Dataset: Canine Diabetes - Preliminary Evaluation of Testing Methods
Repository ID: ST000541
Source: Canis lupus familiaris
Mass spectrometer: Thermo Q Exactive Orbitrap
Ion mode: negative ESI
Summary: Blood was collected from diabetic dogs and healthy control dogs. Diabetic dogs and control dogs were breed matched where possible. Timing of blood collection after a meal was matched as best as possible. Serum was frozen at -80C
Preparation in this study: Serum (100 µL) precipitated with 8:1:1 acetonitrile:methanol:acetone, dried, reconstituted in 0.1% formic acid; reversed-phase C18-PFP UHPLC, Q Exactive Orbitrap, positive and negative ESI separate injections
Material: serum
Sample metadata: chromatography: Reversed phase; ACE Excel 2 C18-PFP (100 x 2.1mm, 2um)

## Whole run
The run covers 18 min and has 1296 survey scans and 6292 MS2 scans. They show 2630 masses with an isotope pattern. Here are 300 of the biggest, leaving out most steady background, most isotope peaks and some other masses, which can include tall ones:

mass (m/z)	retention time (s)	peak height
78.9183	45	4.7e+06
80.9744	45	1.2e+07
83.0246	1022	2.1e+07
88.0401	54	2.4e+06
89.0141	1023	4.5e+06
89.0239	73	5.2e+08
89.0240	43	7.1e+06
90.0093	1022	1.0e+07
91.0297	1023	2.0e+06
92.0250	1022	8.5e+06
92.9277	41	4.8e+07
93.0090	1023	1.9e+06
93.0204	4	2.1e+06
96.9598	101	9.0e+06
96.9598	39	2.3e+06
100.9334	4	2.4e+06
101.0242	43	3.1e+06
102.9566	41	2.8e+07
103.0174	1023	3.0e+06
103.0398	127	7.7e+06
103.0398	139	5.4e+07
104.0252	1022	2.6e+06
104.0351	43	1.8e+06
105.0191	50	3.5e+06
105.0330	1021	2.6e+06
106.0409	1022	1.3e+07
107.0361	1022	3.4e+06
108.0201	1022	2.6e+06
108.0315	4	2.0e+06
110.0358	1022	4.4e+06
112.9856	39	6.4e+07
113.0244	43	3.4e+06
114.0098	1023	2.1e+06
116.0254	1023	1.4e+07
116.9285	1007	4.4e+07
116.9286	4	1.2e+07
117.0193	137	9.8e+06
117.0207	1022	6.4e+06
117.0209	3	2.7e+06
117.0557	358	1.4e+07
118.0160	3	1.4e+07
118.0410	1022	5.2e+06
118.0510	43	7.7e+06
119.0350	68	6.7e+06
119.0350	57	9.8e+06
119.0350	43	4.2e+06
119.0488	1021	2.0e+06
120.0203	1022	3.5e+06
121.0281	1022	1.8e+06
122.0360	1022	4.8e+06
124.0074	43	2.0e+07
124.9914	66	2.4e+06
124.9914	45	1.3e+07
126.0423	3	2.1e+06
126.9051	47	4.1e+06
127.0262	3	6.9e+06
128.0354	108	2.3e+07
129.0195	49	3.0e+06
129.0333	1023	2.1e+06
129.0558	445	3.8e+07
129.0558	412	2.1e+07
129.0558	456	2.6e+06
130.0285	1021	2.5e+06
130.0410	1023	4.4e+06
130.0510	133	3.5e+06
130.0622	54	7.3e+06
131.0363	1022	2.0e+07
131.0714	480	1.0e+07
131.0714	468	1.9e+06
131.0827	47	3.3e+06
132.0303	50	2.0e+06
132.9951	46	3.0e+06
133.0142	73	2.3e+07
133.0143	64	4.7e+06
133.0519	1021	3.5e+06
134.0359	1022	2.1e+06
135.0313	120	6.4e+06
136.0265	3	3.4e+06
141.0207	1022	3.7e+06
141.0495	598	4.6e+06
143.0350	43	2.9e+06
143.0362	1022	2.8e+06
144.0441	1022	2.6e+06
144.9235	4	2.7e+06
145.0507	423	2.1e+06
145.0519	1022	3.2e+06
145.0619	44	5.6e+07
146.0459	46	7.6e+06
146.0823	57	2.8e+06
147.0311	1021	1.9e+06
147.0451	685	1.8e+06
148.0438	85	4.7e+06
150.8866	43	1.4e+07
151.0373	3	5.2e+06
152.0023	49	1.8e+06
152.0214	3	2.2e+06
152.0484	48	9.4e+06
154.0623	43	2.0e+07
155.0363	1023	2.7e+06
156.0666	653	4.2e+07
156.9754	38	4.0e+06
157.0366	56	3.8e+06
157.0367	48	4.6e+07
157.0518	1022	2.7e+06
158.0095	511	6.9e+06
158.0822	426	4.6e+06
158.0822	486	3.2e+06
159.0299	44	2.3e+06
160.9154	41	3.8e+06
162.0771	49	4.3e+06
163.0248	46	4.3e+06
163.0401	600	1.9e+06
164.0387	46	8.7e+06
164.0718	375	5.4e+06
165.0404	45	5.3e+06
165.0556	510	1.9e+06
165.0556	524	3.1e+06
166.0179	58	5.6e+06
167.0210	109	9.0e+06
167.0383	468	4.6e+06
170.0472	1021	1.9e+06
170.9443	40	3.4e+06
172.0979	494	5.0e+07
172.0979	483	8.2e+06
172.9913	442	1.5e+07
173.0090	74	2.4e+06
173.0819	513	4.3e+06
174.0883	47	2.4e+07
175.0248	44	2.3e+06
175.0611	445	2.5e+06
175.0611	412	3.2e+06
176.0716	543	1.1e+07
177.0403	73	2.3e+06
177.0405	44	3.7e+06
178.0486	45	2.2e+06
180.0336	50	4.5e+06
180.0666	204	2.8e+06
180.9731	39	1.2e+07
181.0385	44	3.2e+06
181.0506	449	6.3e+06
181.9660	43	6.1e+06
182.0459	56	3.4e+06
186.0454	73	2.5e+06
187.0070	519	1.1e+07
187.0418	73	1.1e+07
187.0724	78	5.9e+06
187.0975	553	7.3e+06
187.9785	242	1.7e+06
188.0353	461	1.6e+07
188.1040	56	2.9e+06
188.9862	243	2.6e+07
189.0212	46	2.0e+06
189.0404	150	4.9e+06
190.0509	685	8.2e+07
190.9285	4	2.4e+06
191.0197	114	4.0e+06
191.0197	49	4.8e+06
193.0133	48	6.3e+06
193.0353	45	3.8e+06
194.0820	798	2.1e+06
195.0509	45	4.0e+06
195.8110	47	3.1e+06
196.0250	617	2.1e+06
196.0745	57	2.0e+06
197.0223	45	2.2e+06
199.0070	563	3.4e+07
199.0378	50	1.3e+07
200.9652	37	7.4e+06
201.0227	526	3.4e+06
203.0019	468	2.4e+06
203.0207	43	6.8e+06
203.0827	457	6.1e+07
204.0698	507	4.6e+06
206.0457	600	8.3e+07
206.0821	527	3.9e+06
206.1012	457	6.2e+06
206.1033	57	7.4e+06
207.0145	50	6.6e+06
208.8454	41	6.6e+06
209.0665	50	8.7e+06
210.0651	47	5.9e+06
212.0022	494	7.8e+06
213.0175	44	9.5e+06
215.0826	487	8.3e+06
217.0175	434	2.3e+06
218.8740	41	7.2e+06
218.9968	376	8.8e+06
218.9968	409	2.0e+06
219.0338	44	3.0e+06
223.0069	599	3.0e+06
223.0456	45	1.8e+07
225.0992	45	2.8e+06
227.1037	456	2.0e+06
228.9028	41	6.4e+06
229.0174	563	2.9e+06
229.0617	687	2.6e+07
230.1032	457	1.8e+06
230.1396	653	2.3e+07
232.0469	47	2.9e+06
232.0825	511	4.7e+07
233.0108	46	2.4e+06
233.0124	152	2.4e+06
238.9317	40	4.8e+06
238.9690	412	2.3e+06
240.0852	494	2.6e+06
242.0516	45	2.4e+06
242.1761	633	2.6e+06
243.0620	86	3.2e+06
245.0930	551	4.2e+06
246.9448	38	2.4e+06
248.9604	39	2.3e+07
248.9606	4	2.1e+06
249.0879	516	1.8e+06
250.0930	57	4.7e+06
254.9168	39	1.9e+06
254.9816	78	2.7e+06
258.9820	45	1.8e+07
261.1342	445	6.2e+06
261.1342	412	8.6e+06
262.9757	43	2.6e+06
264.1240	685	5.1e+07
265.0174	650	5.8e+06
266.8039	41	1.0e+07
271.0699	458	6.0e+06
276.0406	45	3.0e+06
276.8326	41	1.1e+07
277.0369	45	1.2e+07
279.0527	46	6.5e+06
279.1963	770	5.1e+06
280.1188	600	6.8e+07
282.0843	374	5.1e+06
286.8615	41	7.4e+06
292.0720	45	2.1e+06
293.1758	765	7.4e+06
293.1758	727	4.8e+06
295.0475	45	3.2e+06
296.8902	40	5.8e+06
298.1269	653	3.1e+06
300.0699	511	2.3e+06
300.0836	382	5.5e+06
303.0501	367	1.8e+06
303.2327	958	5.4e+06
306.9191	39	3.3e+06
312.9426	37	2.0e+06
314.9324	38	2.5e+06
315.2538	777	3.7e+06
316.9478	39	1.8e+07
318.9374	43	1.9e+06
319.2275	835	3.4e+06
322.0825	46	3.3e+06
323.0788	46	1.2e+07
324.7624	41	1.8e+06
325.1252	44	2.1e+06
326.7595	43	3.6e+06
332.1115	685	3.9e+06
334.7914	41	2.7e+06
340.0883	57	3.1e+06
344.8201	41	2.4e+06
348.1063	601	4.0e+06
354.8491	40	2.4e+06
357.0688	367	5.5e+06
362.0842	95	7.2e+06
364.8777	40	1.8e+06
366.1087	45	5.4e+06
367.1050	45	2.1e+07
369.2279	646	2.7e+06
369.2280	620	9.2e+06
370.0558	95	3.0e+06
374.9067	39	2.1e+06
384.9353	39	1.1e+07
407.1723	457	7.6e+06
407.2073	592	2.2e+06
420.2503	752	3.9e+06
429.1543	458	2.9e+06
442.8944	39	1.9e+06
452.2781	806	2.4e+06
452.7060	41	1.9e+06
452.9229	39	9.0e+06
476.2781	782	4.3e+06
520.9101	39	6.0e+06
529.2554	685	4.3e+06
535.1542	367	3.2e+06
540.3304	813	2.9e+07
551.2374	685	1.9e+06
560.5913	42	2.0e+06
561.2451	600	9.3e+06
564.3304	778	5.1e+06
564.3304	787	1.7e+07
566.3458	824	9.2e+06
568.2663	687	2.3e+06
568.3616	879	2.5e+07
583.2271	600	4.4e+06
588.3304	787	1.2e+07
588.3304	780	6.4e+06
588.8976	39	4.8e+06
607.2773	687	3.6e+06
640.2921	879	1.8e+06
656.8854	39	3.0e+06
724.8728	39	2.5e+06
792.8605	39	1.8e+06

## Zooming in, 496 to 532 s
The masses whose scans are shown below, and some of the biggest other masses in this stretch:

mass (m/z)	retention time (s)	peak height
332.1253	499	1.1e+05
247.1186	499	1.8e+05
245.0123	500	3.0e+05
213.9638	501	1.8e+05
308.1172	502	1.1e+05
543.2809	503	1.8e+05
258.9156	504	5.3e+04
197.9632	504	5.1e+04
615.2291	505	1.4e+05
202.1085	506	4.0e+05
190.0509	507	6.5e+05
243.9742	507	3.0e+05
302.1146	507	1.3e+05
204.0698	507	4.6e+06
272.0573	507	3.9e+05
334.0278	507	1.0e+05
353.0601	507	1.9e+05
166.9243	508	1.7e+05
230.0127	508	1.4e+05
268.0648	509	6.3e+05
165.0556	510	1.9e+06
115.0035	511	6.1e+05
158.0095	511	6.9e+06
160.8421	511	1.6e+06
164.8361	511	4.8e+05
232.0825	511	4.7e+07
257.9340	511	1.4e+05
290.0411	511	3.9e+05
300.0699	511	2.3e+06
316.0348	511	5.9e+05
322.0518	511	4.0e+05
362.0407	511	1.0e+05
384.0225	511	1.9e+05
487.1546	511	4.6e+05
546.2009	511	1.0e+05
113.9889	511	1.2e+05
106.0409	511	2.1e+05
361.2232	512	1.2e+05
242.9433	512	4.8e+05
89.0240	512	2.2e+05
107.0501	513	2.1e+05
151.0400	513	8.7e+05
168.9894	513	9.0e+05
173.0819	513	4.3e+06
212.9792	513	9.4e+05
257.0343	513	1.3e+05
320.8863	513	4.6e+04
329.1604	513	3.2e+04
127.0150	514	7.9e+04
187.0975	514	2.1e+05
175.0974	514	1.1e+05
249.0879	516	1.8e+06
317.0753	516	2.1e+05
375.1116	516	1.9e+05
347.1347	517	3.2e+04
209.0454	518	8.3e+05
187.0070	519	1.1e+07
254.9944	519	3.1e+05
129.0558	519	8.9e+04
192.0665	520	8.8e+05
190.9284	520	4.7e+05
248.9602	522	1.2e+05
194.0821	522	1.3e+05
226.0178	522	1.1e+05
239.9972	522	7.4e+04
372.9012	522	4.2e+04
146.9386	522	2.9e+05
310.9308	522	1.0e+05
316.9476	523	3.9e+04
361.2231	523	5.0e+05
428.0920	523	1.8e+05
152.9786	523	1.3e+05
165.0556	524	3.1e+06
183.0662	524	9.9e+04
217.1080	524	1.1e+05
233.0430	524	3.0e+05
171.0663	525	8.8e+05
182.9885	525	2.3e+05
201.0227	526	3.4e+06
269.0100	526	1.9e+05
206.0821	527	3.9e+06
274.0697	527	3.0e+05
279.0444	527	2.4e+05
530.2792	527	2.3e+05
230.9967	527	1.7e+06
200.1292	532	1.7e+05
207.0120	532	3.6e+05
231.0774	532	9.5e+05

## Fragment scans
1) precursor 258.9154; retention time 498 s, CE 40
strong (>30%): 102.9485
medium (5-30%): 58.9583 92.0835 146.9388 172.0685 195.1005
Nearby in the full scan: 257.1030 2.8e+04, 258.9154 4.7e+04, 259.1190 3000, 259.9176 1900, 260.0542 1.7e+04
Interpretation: Reads as inorganic or metal-containing ion.

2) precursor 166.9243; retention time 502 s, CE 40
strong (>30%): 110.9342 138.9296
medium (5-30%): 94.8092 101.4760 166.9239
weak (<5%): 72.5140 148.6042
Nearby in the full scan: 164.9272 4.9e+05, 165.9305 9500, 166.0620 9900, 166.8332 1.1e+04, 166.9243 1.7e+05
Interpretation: Reads as inorganic or metal-containing ion.

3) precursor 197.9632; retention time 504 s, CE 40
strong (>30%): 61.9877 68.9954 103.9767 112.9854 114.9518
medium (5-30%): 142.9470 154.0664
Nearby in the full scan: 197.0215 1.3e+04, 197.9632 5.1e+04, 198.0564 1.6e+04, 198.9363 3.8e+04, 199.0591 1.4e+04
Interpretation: Reads as salt cluster ion (C2NO5F3Na-).

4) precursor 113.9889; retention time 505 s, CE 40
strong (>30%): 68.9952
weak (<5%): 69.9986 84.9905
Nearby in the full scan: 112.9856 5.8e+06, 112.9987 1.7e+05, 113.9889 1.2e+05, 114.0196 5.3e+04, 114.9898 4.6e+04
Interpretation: Likely Trifluoroacetic acid, O=C(O)C(F)(F)F (C2HF3O2, [M-H]-). Class: Carboxylic acids and derivatives. The selected precursor is its M+1 isotope peak.

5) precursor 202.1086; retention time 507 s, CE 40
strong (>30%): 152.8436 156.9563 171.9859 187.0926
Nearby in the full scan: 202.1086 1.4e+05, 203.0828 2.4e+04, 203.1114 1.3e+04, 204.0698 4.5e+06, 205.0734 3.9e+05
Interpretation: Best ion formula, uncertain: C9H16NO4-. Some main peaks are unassigned, so the spectrum may be mixed.

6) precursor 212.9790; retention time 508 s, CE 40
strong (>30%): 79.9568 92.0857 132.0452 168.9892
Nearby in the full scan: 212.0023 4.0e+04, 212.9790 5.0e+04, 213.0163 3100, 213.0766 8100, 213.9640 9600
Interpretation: Best ion formula, uncertain: C4F7O2-. Some main peaks are unassigned, so the spectrum may be mixed.

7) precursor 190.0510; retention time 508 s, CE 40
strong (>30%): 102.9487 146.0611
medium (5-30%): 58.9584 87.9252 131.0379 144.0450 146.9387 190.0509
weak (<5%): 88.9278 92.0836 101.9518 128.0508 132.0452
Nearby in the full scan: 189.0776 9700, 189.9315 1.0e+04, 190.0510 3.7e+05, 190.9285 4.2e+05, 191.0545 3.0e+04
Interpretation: Ion formula C10H8NO3-; adduct and structure open. Some main peaks are unassigned, so the spectrum may be mixed.

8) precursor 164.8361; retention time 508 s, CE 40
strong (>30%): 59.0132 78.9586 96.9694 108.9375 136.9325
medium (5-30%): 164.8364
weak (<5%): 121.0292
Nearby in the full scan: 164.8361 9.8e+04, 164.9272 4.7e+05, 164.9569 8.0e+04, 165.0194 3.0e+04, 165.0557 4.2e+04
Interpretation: Reads as inorganic or metal-containing ion. The spectrum may be mixed.

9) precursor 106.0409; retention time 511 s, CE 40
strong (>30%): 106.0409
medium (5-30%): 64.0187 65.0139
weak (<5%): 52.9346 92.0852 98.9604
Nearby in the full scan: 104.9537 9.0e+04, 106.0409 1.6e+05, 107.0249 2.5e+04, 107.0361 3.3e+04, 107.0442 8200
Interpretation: C5H4N3-; most likely C5H5N3 as [M-H]-. No structure assigned.
Annotated peaks:
- m/z 106.0409 C5H4N3- precursor
- m/z 65.0139 C3HN2- (C2H3N lost)
- m/z 64.0187 C4H2N- (CH2N2 lost)

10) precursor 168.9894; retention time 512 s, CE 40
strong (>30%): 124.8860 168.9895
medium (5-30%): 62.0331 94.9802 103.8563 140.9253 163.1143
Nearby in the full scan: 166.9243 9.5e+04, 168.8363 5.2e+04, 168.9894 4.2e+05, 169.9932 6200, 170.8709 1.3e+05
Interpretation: Comes out with scan 6, whose fragments include this mass, so it may be a piece broken off in the ion source. Going by this scan only: Reads as inorganic or metal-containing ion.

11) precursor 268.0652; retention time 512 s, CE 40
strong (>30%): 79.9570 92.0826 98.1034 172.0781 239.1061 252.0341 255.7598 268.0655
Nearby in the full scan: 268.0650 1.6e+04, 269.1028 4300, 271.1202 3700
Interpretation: Best ion formula, uncertain: C12H14NO4S-. A better scan would help confirm this.

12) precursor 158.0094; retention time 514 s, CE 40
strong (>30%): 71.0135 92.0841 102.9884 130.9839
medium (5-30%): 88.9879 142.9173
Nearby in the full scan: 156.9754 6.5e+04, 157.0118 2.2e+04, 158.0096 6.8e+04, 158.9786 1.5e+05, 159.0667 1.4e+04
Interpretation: Ion formula C5H4NO5-; adduct and structure open. Some main peaks are unassigned, so the spectrum may be mixed.

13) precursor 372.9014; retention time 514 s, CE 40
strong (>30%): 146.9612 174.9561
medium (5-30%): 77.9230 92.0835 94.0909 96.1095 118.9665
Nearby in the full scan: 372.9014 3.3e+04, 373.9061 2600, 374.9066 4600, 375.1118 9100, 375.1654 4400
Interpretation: Reads as inorganic or metal-containing ion.

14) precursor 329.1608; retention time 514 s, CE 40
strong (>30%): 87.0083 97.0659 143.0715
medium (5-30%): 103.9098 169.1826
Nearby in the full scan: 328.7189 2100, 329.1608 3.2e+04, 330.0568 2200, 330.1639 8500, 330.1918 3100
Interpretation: Best ion formula, uncertain: C16H25O7-.
Annotated peaks:
- m/z 143.0715 C7H11O3-
- m/z 97.0659 C6H9O-
- m/z 87.0083 C3H3O3-

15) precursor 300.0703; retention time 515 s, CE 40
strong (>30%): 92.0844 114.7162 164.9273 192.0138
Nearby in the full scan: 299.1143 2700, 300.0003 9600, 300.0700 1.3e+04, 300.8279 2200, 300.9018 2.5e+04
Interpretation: Ion formula C10H15NNaO8-; adduct and structure open. Another ion of the same compound would help confirm this. Some main peaks are unassigned, so the spectrum may be mixed.

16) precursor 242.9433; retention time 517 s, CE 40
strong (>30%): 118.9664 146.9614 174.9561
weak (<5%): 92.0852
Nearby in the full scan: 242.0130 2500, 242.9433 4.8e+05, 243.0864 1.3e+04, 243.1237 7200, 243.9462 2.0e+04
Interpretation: Reads as inorganic or metal-containing ion.

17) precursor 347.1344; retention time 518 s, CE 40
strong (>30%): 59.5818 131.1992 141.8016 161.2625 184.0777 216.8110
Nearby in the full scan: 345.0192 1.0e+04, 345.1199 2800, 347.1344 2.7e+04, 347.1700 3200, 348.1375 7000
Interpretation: Best ion formula, uncertain: C15H23O9-. A better scan would help confirm this. Some main peaks are unassigned, so the spectrum may be mixed.

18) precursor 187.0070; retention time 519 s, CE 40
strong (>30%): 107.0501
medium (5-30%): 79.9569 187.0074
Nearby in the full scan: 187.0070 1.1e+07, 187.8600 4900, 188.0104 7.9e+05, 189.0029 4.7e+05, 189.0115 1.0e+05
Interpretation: Likely p-Cresol sulfate, Cc1ccc(OS(=O)(=O)O)cc1 (C7H8O4S, [M-H]-).
Annotated peaks:
- m/z 187.0074 C7H7O4S- precursor
- m/z 107.0501 C7H7O- (*Oc1ccc(C)cc1)
Chance of each structure for C7H8O4S [M-H]-:
- p-Cresol sulfate, Cc1ccc(OS(=O)(=O)O)cc1: 0.74
- o-cresol sulfate, Cc1ccccc1OS(=O)(=O)O: 0.05
- not listed: 0.21

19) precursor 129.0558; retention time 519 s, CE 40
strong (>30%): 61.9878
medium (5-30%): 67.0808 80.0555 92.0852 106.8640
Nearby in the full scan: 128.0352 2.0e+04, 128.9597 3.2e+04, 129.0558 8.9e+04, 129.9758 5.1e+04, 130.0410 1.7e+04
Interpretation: Best ion formula, uncertain: C6H9O3-. Some main peaks are unassigned, so the spectrum may be mixed.

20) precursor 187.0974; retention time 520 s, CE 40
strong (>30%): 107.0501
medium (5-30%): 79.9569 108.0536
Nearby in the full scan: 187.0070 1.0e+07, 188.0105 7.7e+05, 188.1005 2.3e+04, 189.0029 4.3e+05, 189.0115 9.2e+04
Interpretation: C9H15O4-; most likely C9H16O4 as [M-H]-. No structure assigned.
Annotated peaks:
- m/z 107.0501 C7H7O-
Chance of each structure for C9H16O4 [M-H]-:
- 3,4-dimethylheptanedioic acid, CC(CCC(=O)O)C(C)CC(=O)O: 0.09
- Azelaic acid, O=C(O)CCCCCCCC(=O)O: 0.05
- not listed: 0.86

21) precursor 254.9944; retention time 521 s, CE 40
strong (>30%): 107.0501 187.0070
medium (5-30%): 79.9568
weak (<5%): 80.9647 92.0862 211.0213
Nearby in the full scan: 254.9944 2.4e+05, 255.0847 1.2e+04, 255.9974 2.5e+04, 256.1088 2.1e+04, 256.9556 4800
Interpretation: Elutes with scan 18, and the two masses fit one molecule, C7H8O4S, as [M-H]- there and [M-H+HCOONa]- here. Tentatively p-Cresol sulfate, Cc1ccc(OS(=O)(=O)O)cc1 (C7H8O4S, [M-H+HCOONa]-). Another ion of the same compound would help confirm this.
Annotated peaks:
- m/z 187.0070 C7H7O4S- (CHNaO2 lost)
- m/z 107.0501 C7H7O-

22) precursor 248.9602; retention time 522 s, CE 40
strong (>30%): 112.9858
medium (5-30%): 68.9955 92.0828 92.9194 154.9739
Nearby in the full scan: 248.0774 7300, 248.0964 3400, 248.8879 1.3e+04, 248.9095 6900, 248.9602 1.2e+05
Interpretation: Reads as inorganic or metal-containing ion.

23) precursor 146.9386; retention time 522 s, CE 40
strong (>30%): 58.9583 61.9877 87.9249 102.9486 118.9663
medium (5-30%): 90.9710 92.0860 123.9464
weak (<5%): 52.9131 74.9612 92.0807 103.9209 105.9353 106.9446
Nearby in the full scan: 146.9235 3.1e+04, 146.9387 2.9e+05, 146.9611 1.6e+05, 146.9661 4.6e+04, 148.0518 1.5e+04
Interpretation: Reads as inorganic or metal-containing ion.

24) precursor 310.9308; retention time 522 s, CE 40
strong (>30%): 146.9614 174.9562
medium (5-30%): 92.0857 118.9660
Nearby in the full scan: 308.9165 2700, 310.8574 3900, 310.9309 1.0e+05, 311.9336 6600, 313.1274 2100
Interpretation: Reads as inorganic or metal-containing ion. A better scan would help confirm this.

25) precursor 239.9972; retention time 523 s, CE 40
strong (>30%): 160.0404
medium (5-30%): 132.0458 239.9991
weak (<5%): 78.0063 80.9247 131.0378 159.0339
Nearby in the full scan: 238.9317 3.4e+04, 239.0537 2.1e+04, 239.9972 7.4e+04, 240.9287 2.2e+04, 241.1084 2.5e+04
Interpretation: Best ion formula, uncertain: C9H6NO5S-.
Annotated peaks:
- m/z 239.9991 C9H6NO5S- precursor
- m/z 160.0404 C9H6NO2- (SO3 lost)
- m/z 132.0458 C8H6NO-

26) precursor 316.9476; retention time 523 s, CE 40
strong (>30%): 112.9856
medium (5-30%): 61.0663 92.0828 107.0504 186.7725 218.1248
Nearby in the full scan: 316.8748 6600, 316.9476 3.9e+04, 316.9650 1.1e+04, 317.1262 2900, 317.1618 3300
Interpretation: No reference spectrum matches. No formula scored well.

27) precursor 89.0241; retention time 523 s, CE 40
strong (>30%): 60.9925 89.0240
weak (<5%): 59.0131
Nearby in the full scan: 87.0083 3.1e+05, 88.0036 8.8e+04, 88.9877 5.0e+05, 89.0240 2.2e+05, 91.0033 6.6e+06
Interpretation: Best ion formula, uncertain: C3H5O3-. The spectrum may be mixed.
Annotated peaks:
- m/z 89.0240 C3H5O3- precursor
- m/z 60.9925 CHO3- (C2H4 lost)
- m/z 59.0131 C2H3O2- (CH2O lost)
Chance of each structure for C3H6O3 [M-H]-:
- monoethyl carbonate, CCOC(=O)O: 0.24
- oxetane-2,2-diol, OC1(O)CCO1: 0.05
- 3-hydroxypropionic acid, O=C(O)CCO: 0.04
- prop-2-ene-1,1,1-triol, C=CC(O)(O)O: 0.04
- not listed: 0.63

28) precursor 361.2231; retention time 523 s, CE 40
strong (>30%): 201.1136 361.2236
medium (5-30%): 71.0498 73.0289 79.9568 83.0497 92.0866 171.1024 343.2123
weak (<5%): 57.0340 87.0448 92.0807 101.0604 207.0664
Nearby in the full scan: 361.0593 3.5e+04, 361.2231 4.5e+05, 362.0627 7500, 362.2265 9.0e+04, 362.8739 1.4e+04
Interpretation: C18H33O7-; most likely C18H34O7 as [M-H]-. No structure assigned.
Annotated peaks:
- m/z 361.2236 C18H33O7- precursor
- m/z 343.2123 C18H31O6- (H2O lost)
- m/z 201.1136 C10H17O4-
- m/z 171.1024 C9H15O3-
- m/z 101.0604 C5H9O2-
- m/z 87.0448 C4H7O2-
- m/z 83.0497 C5H7O-
- m/z 73.0289 C3H5O2-
- m/z 71.0498 C4H7O-
- m/z 57.0340 C3H5O-

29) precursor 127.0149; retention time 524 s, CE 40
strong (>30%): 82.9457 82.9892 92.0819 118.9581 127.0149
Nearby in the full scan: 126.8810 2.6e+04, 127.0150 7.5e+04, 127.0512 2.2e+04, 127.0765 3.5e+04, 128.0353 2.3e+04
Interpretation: Reads as inorganic or metal-containing ion. A better scan would help confirm this. The spectrum may be mixed.

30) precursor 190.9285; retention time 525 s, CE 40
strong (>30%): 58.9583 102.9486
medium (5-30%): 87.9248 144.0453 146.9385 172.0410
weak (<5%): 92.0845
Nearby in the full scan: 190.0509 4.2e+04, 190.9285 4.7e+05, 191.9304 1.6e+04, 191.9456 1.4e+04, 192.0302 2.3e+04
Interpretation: Reads as inorganic or metal-containing ion.

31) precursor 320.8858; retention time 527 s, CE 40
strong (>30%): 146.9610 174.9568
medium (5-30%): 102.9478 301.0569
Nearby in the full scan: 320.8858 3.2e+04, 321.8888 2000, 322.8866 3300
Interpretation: Reads as inorganic or metal-containing ion.

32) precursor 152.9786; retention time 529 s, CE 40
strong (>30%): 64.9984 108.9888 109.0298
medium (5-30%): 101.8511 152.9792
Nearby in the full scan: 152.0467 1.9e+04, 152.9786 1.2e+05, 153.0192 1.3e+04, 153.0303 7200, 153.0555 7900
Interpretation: Reads as inorganic or metal-containing ion. A better scan would help confirm this.

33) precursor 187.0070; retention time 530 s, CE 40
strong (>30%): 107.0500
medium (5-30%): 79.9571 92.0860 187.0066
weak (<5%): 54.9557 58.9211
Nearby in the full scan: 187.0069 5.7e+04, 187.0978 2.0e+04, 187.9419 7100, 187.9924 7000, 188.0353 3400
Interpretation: Tentatively p-Cresol sulfate, Cc1ccc(OS(=O)(=O)O)cc1 or a related isomer (C7H8O4S, [M-H]-).
Annotated peaks:
- m/z 187.0066 C7H7O4S- precursor
- m/z 107.0500 C7H7O- (SO3 lost)
Chance of each structure for C7H8O4S [M-H]-:
- p-Cresol sulfate, Cc1ccc(OS(=O)(=O)O)cc1: 0.48
- o-cresol sulfate, Cc1ccccc1OS(=O)(=O)O: 0.09
- (3-methylphenyl) hydrogen sulfate, Cc1cccc(OS(=O)(=O)O)c1: 0.05
- not listed: 0.38

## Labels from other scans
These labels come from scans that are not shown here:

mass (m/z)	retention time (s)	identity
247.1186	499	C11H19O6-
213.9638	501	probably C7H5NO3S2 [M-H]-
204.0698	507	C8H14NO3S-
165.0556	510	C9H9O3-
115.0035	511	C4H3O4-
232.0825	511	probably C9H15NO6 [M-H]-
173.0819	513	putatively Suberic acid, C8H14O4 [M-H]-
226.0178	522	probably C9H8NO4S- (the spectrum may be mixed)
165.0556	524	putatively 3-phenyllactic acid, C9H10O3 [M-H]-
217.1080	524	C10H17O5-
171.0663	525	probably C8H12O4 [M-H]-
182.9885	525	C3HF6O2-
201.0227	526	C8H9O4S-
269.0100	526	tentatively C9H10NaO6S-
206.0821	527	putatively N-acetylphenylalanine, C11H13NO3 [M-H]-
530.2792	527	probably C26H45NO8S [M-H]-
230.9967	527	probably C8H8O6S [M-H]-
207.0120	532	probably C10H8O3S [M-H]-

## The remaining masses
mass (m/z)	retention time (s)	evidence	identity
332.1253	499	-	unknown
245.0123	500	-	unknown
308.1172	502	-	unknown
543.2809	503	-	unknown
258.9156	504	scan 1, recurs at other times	probably an inorganic or metal-containing ion (perhaps background, or a peak's tail)
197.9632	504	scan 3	probably a salt cluster ion
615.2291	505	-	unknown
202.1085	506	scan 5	tentatively C9H16NO4- (the spectrum may be mixed)
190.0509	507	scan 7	probably C10H8NO3- (the spectrum may be mixed)
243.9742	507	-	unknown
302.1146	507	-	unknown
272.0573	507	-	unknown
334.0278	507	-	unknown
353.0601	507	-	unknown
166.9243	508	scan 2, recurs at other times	probably an inorganic or metal-containing ion (perhaps background, or a peak's tail)
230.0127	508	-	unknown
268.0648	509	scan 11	tentatively C12H14NO4S-
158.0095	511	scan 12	probably C5H4NO5- (the spectrum may be mixed)
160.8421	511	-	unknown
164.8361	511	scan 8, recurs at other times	probably an inorganic or metal-containing ion (perhaps background, or a peak's tail)
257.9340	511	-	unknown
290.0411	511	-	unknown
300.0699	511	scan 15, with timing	probably [M-H+HCOONa]- of the molecule that gives 232.0825 (C9H15NO6)
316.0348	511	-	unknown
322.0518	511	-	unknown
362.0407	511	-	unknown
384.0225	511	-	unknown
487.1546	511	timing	probably [2M+Na-2H]- of the molecule that gives 232.0825 (C9H15NO6)
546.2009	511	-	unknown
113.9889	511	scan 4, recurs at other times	perhaps an isotope peak of C2F3O2- (perhaps background, or a peak's tail)
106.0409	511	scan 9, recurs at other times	probably C5H5N3 [M-H]- (perhaps background, or a peak's tail)
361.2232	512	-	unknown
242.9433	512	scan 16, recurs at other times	probably an inorganic or metal-containing ion (perhaps background, or a peak's tail)
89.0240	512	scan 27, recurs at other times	tentatively C3H5O3- (the spectrum may be mixed) (perhaps background, or a peak's tail)
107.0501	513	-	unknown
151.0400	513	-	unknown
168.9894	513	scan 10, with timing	probably an in-source fragment of the molecule that gives 212.9792 (tentatively C4F7O2-)
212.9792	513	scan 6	tentatively C4F7O2- (the spectrum may be mixed)
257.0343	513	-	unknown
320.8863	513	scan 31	probably an inorganic or metal-containing ion
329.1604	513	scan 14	tentatively C16H25O7-
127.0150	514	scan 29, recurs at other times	probably an inorganic or metal-containing ion (perhaps background, or a peak's tail)
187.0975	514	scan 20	probably C9H16O4 [M-H]-
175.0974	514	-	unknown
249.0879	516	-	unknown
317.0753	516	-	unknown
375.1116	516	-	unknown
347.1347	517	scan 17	tentatively C15H23O9- (the spectrum may be mixed)
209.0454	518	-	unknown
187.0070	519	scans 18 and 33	likely p-Cresol sulfate, C7H8O4S [M-H]-
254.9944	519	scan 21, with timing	probably [M-H+HCOONa]- of the molecule that gives 187.0070 (likely p-Cresol sulfate)
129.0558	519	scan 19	tentatively C6H9O3- (the spectrum may be mixed)
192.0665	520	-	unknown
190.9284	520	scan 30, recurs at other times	probably an inorganic or metal-containing ion (perhaps background, or a peak's tail)
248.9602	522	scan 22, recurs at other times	probably an inorganic or metal-containing ion (perhaps background, or a peak's tail)
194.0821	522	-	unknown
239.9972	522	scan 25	tentatively C9H6NO5S-
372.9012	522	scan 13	probably an inorganic or metal-containing ion
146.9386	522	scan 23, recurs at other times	probably an inorganic or metal-containing ion (perhaps background, or a peak's tail)
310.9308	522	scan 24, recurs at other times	probably an inorganic or metal-containing ion (perhaps background, or a peak's tail)
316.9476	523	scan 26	unknown
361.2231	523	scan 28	probably C18H34O7 [M-H]-
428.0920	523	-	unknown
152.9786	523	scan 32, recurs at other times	probably an inorganic or metal-containing ion (perhaps background, or a peak's tail)
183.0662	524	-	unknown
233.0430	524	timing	probably [M-H+HCOONa]- of the molecule that gives 165.0556 (putatively 3-phenyllactic acid)
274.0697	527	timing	probably [M-H+HCOONa]- of the molecule that gives 206.0821 (putatively N-acetylphenylalanine)
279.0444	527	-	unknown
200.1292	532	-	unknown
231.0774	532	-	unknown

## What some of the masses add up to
- At 511 s, 3 masses probably come from one molecule, C9H15NO6: 232.0825 [M-H]-, 300.0699 [M-H+HCOONa]- and 487.1546 [2M+Na-2H]-.
- At 519 s, 2 masses probably come from one molecule, likely p-Cresol sulfate (C7H8O4S): 187.0070 [M-H]- and 254.9944 [M-H+HCOONa]-.
- At 524 s, 2 masses probably come from one molecule, putatively 3-phenyllactic acid (C9H10O3): 165.0556 [M-H]- and 233.0430 [M-H+HCOONa]-.
- At 527 s, 2 masses probably come from one molecule, putatively N-acetylphenylalanine (C11H13NO3): 206.0821 [M-H]- and 274.0697 [M-H+HCOONa]-.